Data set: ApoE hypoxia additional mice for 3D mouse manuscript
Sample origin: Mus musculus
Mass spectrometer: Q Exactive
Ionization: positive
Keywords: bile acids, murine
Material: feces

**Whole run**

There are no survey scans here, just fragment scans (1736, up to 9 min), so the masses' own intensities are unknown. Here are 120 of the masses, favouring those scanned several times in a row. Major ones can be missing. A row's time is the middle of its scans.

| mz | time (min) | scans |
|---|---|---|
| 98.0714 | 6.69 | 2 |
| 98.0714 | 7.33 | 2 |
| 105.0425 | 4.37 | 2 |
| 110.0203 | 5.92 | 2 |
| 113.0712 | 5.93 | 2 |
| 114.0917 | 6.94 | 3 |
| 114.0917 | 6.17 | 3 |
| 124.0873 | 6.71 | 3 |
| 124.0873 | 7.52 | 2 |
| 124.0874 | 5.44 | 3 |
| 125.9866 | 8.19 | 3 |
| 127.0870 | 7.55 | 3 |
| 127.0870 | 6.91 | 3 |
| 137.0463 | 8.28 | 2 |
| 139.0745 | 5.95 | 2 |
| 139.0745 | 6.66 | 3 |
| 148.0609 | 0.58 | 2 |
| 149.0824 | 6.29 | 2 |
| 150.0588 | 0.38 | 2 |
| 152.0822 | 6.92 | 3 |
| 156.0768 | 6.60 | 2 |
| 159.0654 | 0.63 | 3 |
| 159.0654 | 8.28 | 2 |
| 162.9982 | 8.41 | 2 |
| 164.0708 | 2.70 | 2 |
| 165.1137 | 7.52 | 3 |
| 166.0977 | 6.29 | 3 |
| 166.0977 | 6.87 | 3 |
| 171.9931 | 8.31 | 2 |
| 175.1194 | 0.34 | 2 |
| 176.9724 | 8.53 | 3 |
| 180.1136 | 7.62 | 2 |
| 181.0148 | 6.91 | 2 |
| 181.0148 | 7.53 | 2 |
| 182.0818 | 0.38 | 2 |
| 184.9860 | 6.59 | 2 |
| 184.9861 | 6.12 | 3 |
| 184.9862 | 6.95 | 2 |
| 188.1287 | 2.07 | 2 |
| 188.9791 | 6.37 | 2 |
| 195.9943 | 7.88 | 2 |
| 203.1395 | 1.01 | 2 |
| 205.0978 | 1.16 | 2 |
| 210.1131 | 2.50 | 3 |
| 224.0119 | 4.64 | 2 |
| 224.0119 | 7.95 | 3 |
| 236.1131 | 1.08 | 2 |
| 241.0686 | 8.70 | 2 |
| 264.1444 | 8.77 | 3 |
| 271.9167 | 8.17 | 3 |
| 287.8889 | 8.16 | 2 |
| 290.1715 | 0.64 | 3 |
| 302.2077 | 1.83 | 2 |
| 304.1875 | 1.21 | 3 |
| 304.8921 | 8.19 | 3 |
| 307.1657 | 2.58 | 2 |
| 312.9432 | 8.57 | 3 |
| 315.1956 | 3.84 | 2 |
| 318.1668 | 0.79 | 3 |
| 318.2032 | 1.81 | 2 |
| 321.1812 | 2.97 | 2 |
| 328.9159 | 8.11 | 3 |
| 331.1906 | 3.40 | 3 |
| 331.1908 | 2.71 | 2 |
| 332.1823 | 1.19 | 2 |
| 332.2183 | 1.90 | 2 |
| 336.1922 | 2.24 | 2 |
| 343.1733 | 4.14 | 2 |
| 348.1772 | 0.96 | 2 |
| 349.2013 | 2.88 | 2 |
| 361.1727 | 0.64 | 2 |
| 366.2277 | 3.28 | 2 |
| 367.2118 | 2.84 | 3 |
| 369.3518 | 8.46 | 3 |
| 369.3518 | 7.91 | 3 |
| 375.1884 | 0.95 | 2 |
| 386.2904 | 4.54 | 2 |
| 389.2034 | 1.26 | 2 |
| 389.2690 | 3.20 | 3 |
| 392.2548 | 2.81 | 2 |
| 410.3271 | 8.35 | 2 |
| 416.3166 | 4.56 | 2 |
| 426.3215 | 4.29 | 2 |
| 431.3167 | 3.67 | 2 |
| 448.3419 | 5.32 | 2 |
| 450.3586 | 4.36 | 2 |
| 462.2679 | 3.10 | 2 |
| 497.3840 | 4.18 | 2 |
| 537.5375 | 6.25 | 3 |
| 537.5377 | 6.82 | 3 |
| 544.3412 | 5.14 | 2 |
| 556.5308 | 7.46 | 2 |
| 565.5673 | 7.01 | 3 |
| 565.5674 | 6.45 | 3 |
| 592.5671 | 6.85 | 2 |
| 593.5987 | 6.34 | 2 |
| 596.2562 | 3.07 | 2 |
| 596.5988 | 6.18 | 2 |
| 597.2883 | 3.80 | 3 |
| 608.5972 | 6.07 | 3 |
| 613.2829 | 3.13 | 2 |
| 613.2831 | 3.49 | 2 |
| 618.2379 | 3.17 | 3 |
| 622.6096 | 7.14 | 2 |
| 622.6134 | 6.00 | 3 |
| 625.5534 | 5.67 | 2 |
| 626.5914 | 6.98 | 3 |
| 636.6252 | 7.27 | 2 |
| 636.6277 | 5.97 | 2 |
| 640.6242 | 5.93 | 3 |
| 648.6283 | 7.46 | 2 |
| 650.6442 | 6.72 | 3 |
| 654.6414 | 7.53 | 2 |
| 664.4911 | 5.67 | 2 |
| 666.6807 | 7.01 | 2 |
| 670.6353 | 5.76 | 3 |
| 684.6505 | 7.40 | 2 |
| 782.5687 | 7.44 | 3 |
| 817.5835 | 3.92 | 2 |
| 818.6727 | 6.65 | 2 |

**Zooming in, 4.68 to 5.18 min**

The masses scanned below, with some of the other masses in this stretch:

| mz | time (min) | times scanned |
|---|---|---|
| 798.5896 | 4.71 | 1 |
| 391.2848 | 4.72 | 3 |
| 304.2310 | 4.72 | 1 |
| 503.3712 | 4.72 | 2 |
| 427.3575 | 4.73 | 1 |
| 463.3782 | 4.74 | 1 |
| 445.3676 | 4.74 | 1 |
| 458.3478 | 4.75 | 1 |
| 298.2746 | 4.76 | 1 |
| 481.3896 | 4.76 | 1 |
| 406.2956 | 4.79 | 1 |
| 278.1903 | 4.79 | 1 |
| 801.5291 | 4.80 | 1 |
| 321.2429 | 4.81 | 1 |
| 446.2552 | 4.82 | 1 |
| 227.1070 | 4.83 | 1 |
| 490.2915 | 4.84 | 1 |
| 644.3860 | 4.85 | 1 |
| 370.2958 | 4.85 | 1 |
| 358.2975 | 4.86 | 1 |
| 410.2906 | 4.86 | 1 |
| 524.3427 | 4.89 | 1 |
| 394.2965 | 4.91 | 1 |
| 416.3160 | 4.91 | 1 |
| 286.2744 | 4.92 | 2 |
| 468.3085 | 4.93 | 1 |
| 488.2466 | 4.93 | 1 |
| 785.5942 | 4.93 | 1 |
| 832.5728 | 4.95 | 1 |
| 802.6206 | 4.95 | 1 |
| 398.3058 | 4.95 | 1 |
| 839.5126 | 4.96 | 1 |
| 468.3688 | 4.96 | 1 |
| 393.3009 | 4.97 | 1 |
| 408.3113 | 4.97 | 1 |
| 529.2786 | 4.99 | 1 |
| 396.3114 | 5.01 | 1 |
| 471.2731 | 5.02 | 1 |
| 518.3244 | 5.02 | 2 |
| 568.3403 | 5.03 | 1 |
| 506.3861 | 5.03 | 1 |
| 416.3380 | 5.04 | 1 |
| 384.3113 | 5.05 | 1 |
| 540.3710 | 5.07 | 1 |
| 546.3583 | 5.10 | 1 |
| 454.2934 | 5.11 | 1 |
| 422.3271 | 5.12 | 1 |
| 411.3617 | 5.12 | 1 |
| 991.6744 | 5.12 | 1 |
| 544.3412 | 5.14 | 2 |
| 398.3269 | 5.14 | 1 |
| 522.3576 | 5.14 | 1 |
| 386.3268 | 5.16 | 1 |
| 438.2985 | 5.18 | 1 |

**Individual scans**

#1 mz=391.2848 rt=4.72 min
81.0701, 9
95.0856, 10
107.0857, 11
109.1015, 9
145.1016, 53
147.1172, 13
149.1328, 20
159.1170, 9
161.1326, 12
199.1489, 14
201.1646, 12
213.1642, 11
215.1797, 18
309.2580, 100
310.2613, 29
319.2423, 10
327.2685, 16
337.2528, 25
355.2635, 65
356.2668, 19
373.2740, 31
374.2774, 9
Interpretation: 12-Ketolithocholic acid, C24H38O4, [M+H]+, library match (level 2). SMILES CC(CCC(=O)O)C1CCC2C3CCC4CC(O)CCC4(C)C3CC(=O)C12C. Compound class: Lipids and lipid-like molecules / Steroids and steroid derivatives.
Peaks: 81.0701 C6H9+; 95.0856 C7H11+; 107.0857 C8H11+; 109.1015 C8H13+; 145.1016 C11H13+; 147.1172 C11H15+; 149.1328 C11H17+; 159.1170 C12H15+; 161.1326 C12H17+; 199.1489 C15H19+; 201.1646 C15H21+; 213.1642 C16H21+; 215.1797 C16H23+; 309.2580 C23H33+; 319.2423 C24H31+; 327.2685 C23H35O+; 337.2528 C24H33O+; 355.2635 C24H35O2+; 373.2740 C24H37O3+

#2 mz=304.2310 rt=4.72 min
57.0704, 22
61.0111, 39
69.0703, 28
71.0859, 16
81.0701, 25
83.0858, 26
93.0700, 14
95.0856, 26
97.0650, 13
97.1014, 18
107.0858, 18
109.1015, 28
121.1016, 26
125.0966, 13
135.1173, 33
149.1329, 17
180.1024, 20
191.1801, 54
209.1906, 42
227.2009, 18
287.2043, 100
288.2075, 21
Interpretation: Ion formula C16H34NO2S+; adduct and structure open. Confidence 0.92.
Peaks: 57.0704 C4H9+; 61.0111 C2H5S+; 69.0703 C5H9+; 71.0859 C5H11+; 81.0701 C6H9+; 83.0858 C6H11+; 93.0700 C7H9+; 95.0856 C7H11+; 97.0650 C6H9O+; 97.1014 C7H13+; 107.0858 C8H11+; 109.1015 C8H13+; 121.1016 C9H13+; 125.0966 C8H13O+; 135.1173 C10H15+; 149.1329 C11H17+; 191.1801 C14H23+; 209.1906 C14H25O+; 227.2009 C14H27O2+; 287.2043 C16H31O2S+

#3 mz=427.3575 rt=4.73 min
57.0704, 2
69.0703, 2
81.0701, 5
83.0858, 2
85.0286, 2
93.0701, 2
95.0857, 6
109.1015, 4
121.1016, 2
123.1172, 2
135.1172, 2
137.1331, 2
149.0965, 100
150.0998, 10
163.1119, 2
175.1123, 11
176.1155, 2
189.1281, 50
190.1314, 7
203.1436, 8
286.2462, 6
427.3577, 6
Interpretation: Ion formula C29H47O2+; adduct and structure open. Confidence 1.00. Class: Prenol lipids.
Peaks: 81.0701 C6H9+; 95.0857 C7H11+; 109.1015 C8H13+; 149.0965 C10H13O+; 175.1123 C12H15O+; 189.1281 C13H17O+; 203.1436 C14H19O+; 427.3577 C29H47O2+ precursor

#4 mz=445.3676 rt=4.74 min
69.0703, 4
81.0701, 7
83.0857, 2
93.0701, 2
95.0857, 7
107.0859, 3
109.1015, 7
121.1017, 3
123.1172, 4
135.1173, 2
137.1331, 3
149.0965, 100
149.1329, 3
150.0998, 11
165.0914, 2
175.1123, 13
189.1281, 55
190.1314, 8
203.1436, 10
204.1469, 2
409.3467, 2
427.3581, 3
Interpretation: Ion formula C29H49O3+; adduct and structure open. Confidence 1.00. Class: Prenol lipids.
Peaks: 81.0701 C6H9+; 95.0857 C7H11+; 109.1015 C8H13+; 149.0965 C10H13O+; 175.1123 C12H15O+; 189.1281 C13H17O+; 203.1436 C14H19O+

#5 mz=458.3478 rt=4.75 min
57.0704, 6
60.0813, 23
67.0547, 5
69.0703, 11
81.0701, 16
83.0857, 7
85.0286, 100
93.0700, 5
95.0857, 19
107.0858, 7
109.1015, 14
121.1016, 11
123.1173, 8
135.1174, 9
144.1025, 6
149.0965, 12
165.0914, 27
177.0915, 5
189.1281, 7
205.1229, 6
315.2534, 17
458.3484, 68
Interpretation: [M+H]+ of CAR 18:1;O2, C25H47NO6 (rule-based lipid annotation).
Peaks: 57.0704 C4H9+; 60.0813 C3H10N+; 67.0547 C5H7+; 69.0703 C5H9+; 81.0701 C6H9+; 83.0857 C6H11+; 85.0286 C4H5O2+; 93.0700 C7H9+; 95.0857 C7H11+; 107.0858 C8H11+; 109.1015 C8H13+; 121.1016 C9H13+; 123.1173 C9H15+; 135.1174 C10H15+; 144.1025 C7H14NO2+; 149.0965 C10H13O+; 165.0914 C10H13O2+; 177.0915 C11H13O2+; 189.1281 C13H17O+; 205.1229 C13H17O2+; 315.2534 C18H35O4+; 458.3484 C25H48NO6+ precursor

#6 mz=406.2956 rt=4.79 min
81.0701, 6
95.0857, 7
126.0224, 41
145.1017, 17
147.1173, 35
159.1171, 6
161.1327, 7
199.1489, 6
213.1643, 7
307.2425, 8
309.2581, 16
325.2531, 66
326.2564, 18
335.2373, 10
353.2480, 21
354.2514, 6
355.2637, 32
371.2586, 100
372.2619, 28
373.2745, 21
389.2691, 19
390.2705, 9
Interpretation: Likely formula C24H36O4 ([M+NH4]+, ion C24H40NO4+). Confidence 0.96. Class: Steroids and steroid derivatives.
Possible structures for C24H36O4 [M+NH4]+ (probability): 3,12-Diketocholanic acid, CC(CCC(=O)O)C1CCC2C3CCC4CC(=O)CCC4(C)C3CC(=O)C12C, p=45%; 3,7-Diketocholanic acid, CC(CCC(=O)O)C1CCC2C3C(=O)CC4CC(=O)CCC4(C)C3CCC12C, p=7%; none of these, p=48%
Peaks: 81.0701 C6H9+; 95.0857 C7H11+; 145.1017 C11H13+; 147.1173 C11H15+; 159.1171 C12H15+; 161.1327 C12H17+; 199.1489 C15H19+; 213.1643 C16H21+; 307.2425 C23H31+; 309.2581 C23H33+; 325.2531 C23H33O+; 335.2373 C24H31O+; 353.2480 C24H33O2+; 371.2586 C24H35O3+; 389.2691 C24H37O4+

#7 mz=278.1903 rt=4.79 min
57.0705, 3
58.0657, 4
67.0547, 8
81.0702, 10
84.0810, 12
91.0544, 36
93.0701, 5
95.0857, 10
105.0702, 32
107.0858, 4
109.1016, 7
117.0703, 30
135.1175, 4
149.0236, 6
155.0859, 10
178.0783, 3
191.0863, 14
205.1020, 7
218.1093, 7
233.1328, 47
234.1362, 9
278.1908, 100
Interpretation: Ion formula C20H24N+; adduct and structure open. Confidence 1.00. Class: Dibenzocycloheptenes.
Peaks: 57.0705 C4H9+; 58.0657 C3H8N+; 67.0547 C5H7+; 81.0702 C6H9+; 84.0810 C5H10N+; 91.0544 C7H7+; 93.0701 C7H9+; 95.0857 C7H11+; 105.0702 C8H9+; 107.0858 C8H11+; 109.1016 C8H13+; 117.0703 C9H9+; 135.1175 C10H15+; 155.0859 C12H11+; 191.0863 C15H11+; 205.1020 C16H13+; 218.1093 C17H14+•; 233.1328 C18H17+; 278.1908 C20H24N+ precursor

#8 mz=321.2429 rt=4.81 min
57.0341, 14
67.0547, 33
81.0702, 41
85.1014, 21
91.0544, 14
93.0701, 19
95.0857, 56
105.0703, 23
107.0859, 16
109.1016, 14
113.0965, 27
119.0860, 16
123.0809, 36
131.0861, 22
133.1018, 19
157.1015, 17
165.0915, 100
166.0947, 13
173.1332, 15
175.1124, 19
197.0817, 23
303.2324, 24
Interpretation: Ion formula C20H33O3+; adduct and structure open. Confidence 1.00.
Peaks: 57.0341 C3H5O+; 67.0547 C5H7+; 81.0702 C6H9+; 85.1014 C6H13+; 91.0544 C7H7+; 93.0701 C7H9+; 95.0857 C7H11+; 105.0703 C8H9+; 107.0859 C8H11+; 109.1016 C8H13+; 113.0965 C7H13O+; 119.0860 C9H11+; 123.0809 C8H11O+; 131.0861 C10H11+; 133.1018 C10H13+; 157.1015 C12H13+; 165.0915 C10H13O2+; 173.1332 C13H17+; 175.1124 C12H15O+; 303.2324 C20H31O2+

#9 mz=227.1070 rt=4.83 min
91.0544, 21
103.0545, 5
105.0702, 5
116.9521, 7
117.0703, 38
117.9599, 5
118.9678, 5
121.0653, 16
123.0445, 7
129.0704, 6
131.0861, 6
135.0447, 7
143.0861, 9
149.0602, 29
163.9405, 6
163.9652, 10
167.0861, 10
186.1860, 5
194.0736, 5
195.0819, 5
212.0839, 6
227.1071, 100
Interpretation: Ion formula C15H15O2+; adduct and structure open. Confidence 1.00.
Peaks: 91.0544 C7H7+; 103.0545 C8H7+; 105.0702 C8H9+; 117.0703 C9H9+; 121.0653 C8H9O+; 123.0445 C7H7O2+; 129.0704 C10H9+; 131.0861 C10H11+; 135.0447 C8H7O2+; 143.0861 C11H11+; 149.0602 C9H9O2+; 167.0861 C13H11+; 194.0736 C14H10O+•; 212.0839 C14H12O2+•; 227.1071 C15H15O2+ precursor

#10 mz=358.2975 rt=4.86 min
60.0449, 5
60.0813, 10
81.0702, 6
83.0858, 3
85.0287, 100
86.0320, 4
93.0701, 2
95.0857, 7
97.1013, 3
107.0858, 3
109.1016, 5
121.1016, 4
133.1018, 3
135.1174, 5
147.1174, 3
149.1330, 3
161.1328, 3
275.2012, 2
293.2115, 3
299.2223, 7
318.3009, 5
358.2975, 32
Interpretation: Level 3: CAR 13:0 | C20H39NO4 | [M+H]+.
Peaks: 60.0449 C2H6NO+; 60.0813 C3H10N+; 81.0702 C6H9+; 85.0287 C4H5O2+; 95.0857 C7H11+; 109.1016 C8H13+; 135.1174 C10H15+; 299.2223 C17H31O4+; 358.2975 C20H40NO4+ precursor

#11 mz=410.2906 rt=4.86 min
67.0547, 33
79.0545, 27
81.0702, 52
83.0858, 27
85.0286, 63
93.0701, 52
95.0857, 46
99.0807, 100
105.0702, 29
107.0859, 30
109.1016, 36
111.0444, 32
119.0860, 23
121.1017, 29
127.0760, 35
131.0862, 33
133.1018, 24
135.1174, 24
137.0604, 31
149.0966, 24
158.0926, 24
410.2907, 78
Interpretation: [M+H]+ of CAR 16:3;O, C23H39NO5 (rule-based lipid annotation).
Peaks: 67.0547 C5H7+; 79.0545 C6H7+; 81.0702 C6H9+; 83.0858 C6H11+; 85.0286 C4H5O2+; 93.0701 C7H9+; 95.0857 C7H11+; 99.0807 C6H11O+; 105.0702 C8H9+; 107.0859 C8H11+; 109.1016 C8H13+; 111.0444 C6H7O2+; 119.0860 C9H11+; 121.1017 C9H13+; 127.0760 C7H11O2+; 131.0862 C10H11+; 133.1018 C10H13+; 135.1174 C10H15+; 137.0604 C8H9O2+; 149.0966 C10H13O+; 410.2907 C23H40NO5+ precursor

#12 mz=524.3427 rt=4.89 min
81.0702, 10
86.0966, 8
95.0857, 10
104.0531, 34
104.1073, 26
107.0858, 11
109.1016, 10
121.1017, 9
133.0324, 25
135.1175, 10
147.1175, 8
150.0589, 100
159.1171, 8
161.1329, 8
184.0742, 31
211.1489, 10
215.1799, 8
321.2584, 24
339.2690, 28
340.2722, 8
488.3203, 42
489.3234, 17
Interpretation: Putatively Met-CDCA (C29H49NO5S, [M+H]+): CSCCC(NC(=O)CCC(C)C1CCC2C3C(O)CC4CC(O)CCC4(C)C3CCC12C)C(=O)O The isomer Met-DCA (CSCCC(NC(=O)CCC(C)C1CCC2C3CCC4CC(O)CCC4(C)C3CC(O)C12C)C(=O)O) fits about as well.
Peaks: 81.0702 C6H9+; 86.0966 C5H12N+; 95.0857 C7H11+; 104.0531 C4H10NS+; 104.1073 C5H14NO+; 107.0858 C8H11+; 109.1016 C8H13+; 121.1017 C9H13+; 133.0324 C5H9O2S+; 135.1175 C10H15+; 147.1175 C11H15+; 150.0589 C5H12NO2S+; 159.1171 C12H15+; 161.1329 C12H17+; 211.1489 C16H19+; 215.1799 C16H23+; 339.2690 C24H35O+; 488.3203 C29H46NO3S+

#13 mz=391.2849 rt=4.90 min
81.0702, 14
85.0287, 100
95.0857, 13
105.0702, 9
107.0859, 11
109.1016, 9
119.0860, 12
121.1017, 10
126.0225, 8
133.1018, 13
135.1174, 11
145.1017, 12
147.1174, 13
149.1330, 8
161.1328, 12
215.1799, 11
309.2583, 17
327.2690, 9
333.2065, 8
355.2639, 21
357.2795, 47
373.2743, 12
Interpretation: Best ion formula, uncertain: C24H39O4+. Confidence 0.54. Class: Steroids and steroid derivatives.
Peaks: 81.0702 C6H9+; 85.0287 C4H5O2+; 95.0857 C7H11+; 105.0702 C8H9+; 107.0859 C8H11+; 109.1016 C8H13+; 119.0860 C9H11+; 121.1017 C9H13+; 133.1018 C10H13+; 135.1174 C10H15+; 145.1017 C11H13+; 147.1174 C11H15+; 149.1330 C11H17+; 161.1328 C12H17+; 215.1799 C16H23+; 309.2583 C23H33+; 327.2690 C23H35O+; 333.2065 C20H29O4+; 355.2639 C24H35O2+; 373.2743 C24H37O3+

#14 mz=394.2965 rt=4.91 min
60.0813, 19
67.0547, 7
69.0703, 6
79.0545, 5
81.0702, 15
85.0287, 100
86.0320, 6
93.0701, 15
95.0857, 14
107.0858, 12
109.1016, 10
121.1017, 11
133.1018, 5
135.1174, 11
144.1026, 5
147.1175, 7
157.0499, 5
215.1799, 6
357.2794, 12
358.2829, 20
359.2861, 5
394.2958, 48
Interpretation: Ion formula C23H40NO4+; adduct and structure open. Confidence 1.00. Class: Fatty Acyls.
Peaks: 60.0813 C3H10N+; 67.0547 C5H7+; 69.0703 C5H9+; 79.0545 C6H7+; 81.0702 C6H9+; 85.0287 C4H5O2+; 93.0701 C7H9+; 95.0857 C7H11+; 107.0858 C8H11+; 109.1016 C8H13+; 121.1017 C9H13+; 133.1018 C10H13+; 135.1174 C10H15+; 144.1026 C7H14NO2+; 147.1175 C11H15+; 157.0499 C7H9O4+; 215.1799 C16H23+; 394.2958 C23H40NO4+ precursor

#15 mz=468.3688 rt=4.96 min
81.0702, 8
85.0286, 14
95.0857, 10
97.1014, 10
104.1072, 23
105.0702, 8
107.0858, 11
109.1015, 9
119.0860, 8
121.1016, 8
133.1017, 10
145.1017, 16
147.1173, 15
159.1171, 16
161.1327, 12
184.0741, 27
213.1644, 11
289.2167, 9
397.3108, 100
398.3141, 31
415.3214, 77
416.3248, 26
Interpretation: Ion formula C27H50NO5+; adduct and structure open. Confidence 1.00. Class: Steroids and steroid derivatives.
Peaks: 81.0702 C6H9+; 85.0286 C4H5O2+; 95.0857 C7H11+; 97.1014 C7H13+; 105.0702 C8H9+; 107.0858 C8H11+; 109.1015 C8H13+; 119.0860 C9H11+; 121.1016 C9H13+; 133.1017 C10H13+; 145.1017 C11H13+; 147.1173 C11H15+; 159.1171 C12H15+; 161.1327 C12H17+; 213.1644 C16H21+; 397.3108 C27H41O2+; 415.3214 C27H43O3+

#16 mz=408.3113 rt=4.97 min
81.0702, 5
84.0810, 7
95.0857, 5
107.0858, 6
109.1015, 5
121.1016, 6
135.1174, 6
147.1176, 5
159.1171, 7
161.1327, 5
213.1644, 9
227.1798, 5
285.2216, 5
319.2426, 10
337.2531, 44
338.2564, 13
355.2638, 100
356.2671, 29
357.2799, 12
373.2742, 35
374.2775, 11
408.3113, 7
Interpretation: Ion formula C24H42NO4+; adduct and structure open. Confidence 1.00. Class: Steroids and steroid derivatives.
Peaks: 81.0702 C6H9+; 95.0857 C7H11+; 107.0858 C8H11+; 109.1015 C8H13+; 121.1016 C9H13+; 135.1174 C10H15+; 147.1176 C11H15+; 159.1171 C12H15+; 161.1327 C12H17+; 213.1644 C16H21+; 319.2426 C24H31+; 337.2531 C24H33O+; 355.2638 C24H35O2+; 373.2742 C24H37O3+; 408.3113 C24H42NO4+ precursor

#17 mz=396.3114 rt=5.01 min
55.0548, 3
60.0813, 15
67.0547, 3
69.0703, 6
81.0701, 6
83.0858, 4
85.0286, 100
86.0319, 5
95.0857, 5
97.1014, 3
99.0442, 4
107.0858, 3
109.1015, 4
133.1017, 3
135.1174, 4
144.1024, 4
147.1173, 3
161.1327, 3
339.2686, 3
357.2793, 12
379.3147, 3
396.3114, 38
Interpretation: Ion formula C23H42NO4+; adduct and structure open. Confidence 1.00. Class: Fatty Acyls.
Peaks: 60.0813 C3H10N+; 69.0703 C5H9+; 81.0701 C6H9+; 85.0286 C4H5O2+; 95.0857 C7H11+; 99.0442 C5H7O2+; 396.3114 C23H42NO4+ precursor

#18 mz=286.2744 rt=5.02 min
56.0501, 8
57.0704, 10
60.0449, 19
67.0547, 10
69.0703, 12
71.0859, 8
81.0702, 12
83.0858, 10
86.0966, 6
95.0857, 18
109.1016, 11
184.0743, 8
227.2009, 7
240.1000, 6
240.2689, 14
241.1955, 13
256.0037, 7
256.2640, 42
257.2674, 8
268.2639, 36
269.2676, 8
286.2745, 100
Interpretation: Ion formula C17H36NO2+; adduct and structure open. Confidence 1.00.
Peaks: 56.0501 C3H6N+; 57.0704 C4H9+; 60.0449 C2H6NO+; 67.0547 C5H7+; 69.0703 C5H9+; 71.0859 C5H11+; 81.0702 C6H9+; 83.0858 C6H11+; 86.0966 C5H12N+; 95.0857 C7H11+; 109.1016 C8H13+; 227.2009 C14H27O2+; 240.2689 C16H34N+; 256.2640 C16H34NO+; 268.2639 C17H34NO+; 286.2745 C17H36NO2+ precursor

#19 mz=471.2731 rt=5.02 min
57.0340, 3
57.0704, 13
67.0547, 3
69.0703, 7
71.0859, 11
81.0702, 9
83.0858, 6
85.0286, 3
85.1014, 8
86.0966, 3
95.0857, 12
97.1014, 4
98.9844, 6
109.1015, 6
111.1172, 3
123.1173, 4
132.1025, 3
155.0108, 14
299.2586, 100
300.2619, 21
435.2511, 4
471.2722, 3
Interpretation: Lipid LPG 15:0 (C21H43O9P, [M+H]+); chains and positions are not fixed. Confidence 0.92.
Peaks: 57.0704 C4H9+; 69.0703 C5H9+; 71.0859 C5H11+; 81.0702 C6H9+; 83.0858 C6H11+; 85.1014 C6H13+; 95.0857 C7H11+; 97.1014 C7H13+; 98.9844 H4O4P+; 109.1015 C8H13+; 155.0108 C3H8O5P+; 299.2586 C18H35O3+; 471.2722 C21H44O9P+ precursor

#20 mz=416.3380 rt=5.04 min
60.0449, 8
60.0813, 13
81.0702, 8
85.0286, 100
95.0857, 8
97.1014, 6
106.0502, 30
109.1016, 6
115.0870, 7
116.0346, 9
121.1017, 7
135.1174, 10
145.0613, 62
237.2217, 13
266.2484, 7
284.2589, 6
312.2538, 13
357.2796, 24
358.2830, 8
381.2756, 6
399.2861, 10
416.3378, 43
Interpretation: Lipid: CAR 16:0;O (C23H45NO5, [M+H]+).
Peaks: 60.0449 C2H6NO+; 60.0813 C3H10N+; 81.0702 C6H9+; 85.0286 C4H5O2+; 95.0857 C7H11+; 97.1014 C7H13+; 106.0502 C3H8NO3+; 109.1016 C8H13+; 116.0346 C4H6NO3+; 121.1017 C9H13+; 135.1174 C10H15+; 237.2217 C16H29O+; 266.2484 C17H32NO+; 284.2589 C17H34NO2+; 312.2538 C18H34NO3+; 416.3378 C23H46NO5+ precursor

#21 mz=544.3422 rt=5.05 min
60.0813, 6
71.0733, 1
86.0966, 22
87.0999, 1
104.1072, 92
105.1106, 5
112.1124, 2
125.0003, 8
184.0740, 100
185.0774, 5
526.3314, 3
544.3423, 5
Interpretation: Fragments are those of a lysophosphatidylcholine. Mass fits LPC 20:4, C28H50NO7P, as [M+H]+.
Peaks: 60.0813 C3H10N+; 86.0966 C5H12N+; 104.1072 C5H14NO+; 125.0003 C2H6O4P+; 184.0740 C5H15NO4P+; 544.3423 C28H51NO7P+ precursor

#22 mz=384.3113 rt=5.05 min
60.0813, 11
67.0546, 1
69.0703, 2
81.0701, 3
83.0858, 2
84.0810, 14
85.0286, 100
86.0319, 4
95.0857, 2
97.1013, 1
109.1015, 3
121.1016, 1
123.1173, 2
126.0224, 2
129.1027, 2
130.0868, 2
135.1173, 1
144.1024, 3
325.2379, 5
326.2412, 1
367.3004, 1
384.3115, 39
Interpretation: Fragments are those of a acylcarnitine. Mass fits CAR 15:1, C22H41NO4, as [M+H]+.
Peaks: 60.0813 C3H10N+; 84.0810 C5H10N+; 85.0286 C4H5O2+; 325.2379 C19H33O4+; 384.3115 C22H42NO4+ precursor

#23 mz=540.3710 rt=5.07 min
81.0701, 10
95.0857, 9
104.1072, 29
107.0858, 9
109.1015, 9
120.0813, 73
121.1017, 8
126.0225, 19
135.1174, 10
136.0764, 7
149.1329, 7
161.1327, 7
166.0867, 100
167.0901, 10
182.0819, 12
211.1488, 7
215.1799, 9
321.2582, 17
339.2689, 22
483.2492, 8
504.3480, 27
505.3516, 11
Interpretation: Neutral formula C33H49NO5 ([M+H]+); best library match Phenylalanine conjugated chenodeoxycholic acid, SMILES CC(CCC(=O)NC(Cc1ccccc1)C(=O)O)C1CCC2C3C(O)CC4CC(O)CCC4(C)C3CCC12C. Belongs to Lipids and lipid-like molecules / Steroids and steroid derivatives.
Peaks: 81.0701 C6H9+; 95.0857 C7H11+; 104.1072 C5H14NO+; 107.0858 C8H11+; 109.1015 C8H13+; 120.0813 C8H10N+ phenylalanine immonium; 121.1017 C9H13+; 135.1174 C10H15+; 136.0764 C8H10NO+; 149.1329 C11H17+; 161.1327 C12H17+; 166.0867 C9H12NO2+ (*NC(Cc1ccccc1)C(=O)O); 182.0819 C9H12NO3+; 211.1488 C16H19+; 215.1799 C16H23+; 321.2582 C24H33+; 339.2689 C24H35O+; 504.3480 C33H46NO3+

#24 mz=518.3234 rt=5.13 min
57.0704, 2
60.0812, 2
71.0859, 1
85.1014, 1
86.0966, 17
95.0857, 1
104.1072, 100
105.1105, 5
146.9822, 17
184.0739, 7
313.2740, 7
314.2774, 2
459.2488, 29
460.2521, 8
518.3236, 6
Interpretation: Lipid LPC 16:0 (C24H50NO7P, [M+Na]+), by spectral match. (lysophosphatidylcholine).
Peaks: 57.0704 C4H9+; 60.0812 C3H10N+; 71.0859 C5H11+; 86.0966 C5H12N+; 95.0857 C7H11+; 104.1072 C5H14NO+; 146.9822 C2H5NaO4P+; 313.2740 C19H37O3+; 459.2488 C21H41NaO7P+; 518.3236 C24H50NNaO7P+ precursor

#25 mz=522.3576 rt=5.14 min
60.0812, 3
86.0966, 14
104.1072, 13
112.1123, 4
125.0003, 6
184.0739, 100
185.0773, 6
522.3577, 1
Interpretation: Lipid: LPC 18:1 (C26H52NO7P, [M+H]+).
Peaks: 86.0966 C5H12N+; 104.1072 C5H14NO+; 125.0003 C2H6O4P+; 184.0739 C5H15NO4P+; 522.3577 C26H53NO7P+ precursor

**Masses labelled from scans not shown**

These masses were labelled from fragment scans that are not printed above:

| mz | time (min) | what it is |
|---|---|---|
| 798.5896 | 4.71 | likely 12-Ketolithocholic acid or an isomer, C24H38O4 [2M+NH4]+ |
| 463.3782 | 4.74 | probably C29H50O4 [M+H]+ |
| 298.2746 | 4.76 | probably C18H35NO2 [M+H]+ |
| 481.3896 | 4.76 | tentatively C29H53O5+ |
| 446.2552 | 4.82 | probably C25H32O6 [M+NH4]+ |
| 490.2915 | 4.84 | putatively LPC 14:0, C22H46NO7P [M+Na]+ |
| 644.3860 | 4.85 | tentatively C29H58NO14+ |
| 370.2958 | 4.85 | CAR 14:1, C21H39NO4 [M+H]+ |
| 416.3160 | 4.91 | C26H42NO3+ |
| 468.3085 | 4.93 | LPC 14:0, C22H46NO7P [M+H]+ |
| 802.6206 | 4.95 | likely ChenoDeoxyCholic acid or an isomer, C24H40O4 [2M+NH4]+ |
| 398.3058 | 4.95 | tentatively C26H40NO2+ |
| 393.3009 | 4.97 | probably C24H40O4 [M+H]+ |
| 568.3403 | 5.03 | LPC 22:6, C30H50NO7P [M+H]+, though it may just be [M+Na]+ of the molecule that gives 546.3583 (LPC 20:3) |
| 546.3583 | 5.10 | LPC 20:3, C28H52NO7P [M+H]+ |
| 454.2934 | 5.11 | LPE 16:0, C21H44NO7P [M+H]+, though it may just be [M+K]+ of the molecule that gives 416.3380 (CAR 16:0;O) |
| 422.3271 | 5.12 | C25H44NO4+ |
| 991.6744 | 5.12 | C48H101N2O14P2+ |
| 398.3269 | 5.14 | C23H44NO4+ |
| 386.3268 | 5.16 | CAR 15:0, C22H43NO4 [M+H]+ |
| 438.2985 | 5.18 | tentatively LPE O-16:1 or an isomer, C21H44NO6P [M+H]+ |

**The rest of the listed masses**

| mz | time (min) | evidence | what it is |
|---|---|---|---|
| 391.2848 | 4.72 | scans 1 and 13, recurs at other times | putatively 12-Ketolithocholic acid, C24H38O4 [M+H]+ (perhaps background, or a peak's tail) |
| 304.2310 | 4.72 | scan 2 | C16H34NO2S+ |
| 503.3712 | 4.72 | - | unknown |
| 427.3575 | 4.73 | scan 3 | C29H47O2+ |
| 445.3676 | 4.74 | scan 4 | C29H49O3+ |
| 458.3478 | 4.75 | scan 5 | CAR 18:1;O2, C25H47NO6 [M+H]+ |
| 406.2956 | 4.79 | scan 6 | probably C24H36O4 [M+NH4]+ |
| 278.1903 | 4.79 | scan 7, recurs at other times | C20H24N+ (perhaps background, or a peak's tail) |
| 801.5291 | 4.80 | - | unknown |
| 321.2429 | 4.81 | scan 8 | C20H33O3+ |
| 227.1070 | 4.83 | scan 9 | C15H15O2+ |
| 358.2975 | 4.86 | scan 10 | CAR 13:0, C20H39NO4 [M+H]+ |
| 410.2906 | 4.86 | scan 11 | CAR 16:3;O, C23H39NO5 [M+H]+ |
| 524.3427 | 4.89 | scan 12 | putatively Met-CDCA or an isomer, C29H49NO5S [M+H]+ |
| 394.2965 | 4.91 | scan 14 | C23H40NO4+ |
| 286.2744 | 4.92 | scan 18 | C17H36NO2+ |
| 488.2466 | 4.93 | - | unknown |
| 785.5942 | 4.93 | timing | probably [2M+H]+ of the molecule that gives 802.6206 (likely ChenoDeoxyCholic acid or an isomer) |
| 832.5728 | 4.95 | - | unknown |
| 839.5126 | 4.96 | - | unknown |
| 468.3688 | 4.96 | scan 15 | C27H50NO5+ |
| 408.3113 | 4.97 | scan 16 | C24H42NO4+ |
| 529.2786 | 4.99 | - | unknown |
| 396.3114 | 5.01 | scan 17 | C23H42NO4+ |
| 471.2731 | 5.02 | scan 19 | LPG 15:0, C21H43O9P [M+H]+ |
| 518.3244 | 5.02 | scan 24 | putatively LPC 16:0, C24H50NO7P [M+Na]+ |
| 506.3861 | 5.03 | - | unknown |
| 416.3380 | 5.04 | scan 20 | CAR 16:0;O, C23H45NO5 [M+H]+ |
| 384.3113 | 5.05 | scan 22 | CAR 15:1, C22H41NO4 [M+H]+ |
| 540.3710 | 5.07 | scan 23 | putatively Phenylalanine conjugated chenodeoxycholic acid, C33H49NO5 [M+H]+ |
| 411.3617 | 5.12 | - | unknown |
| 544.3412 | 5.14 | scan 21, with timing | LPC 20:4, C28H50NO7P [M+H]+, though it may just be [M+Na]+ of the molecule that gives 522.3576 (LPC 18:1) |
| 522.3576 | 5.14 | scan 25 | LPC 18:1, C26H52NO7P [M+H]+ |

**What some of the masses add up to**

- At 4.95 min, 2 masses probably come from one molecule, likely ChenoDeoxyCholic acid or an isomer (C24H40O4): 802.6206 [2M+NH4]+ and 785.5942 [2M+H]+.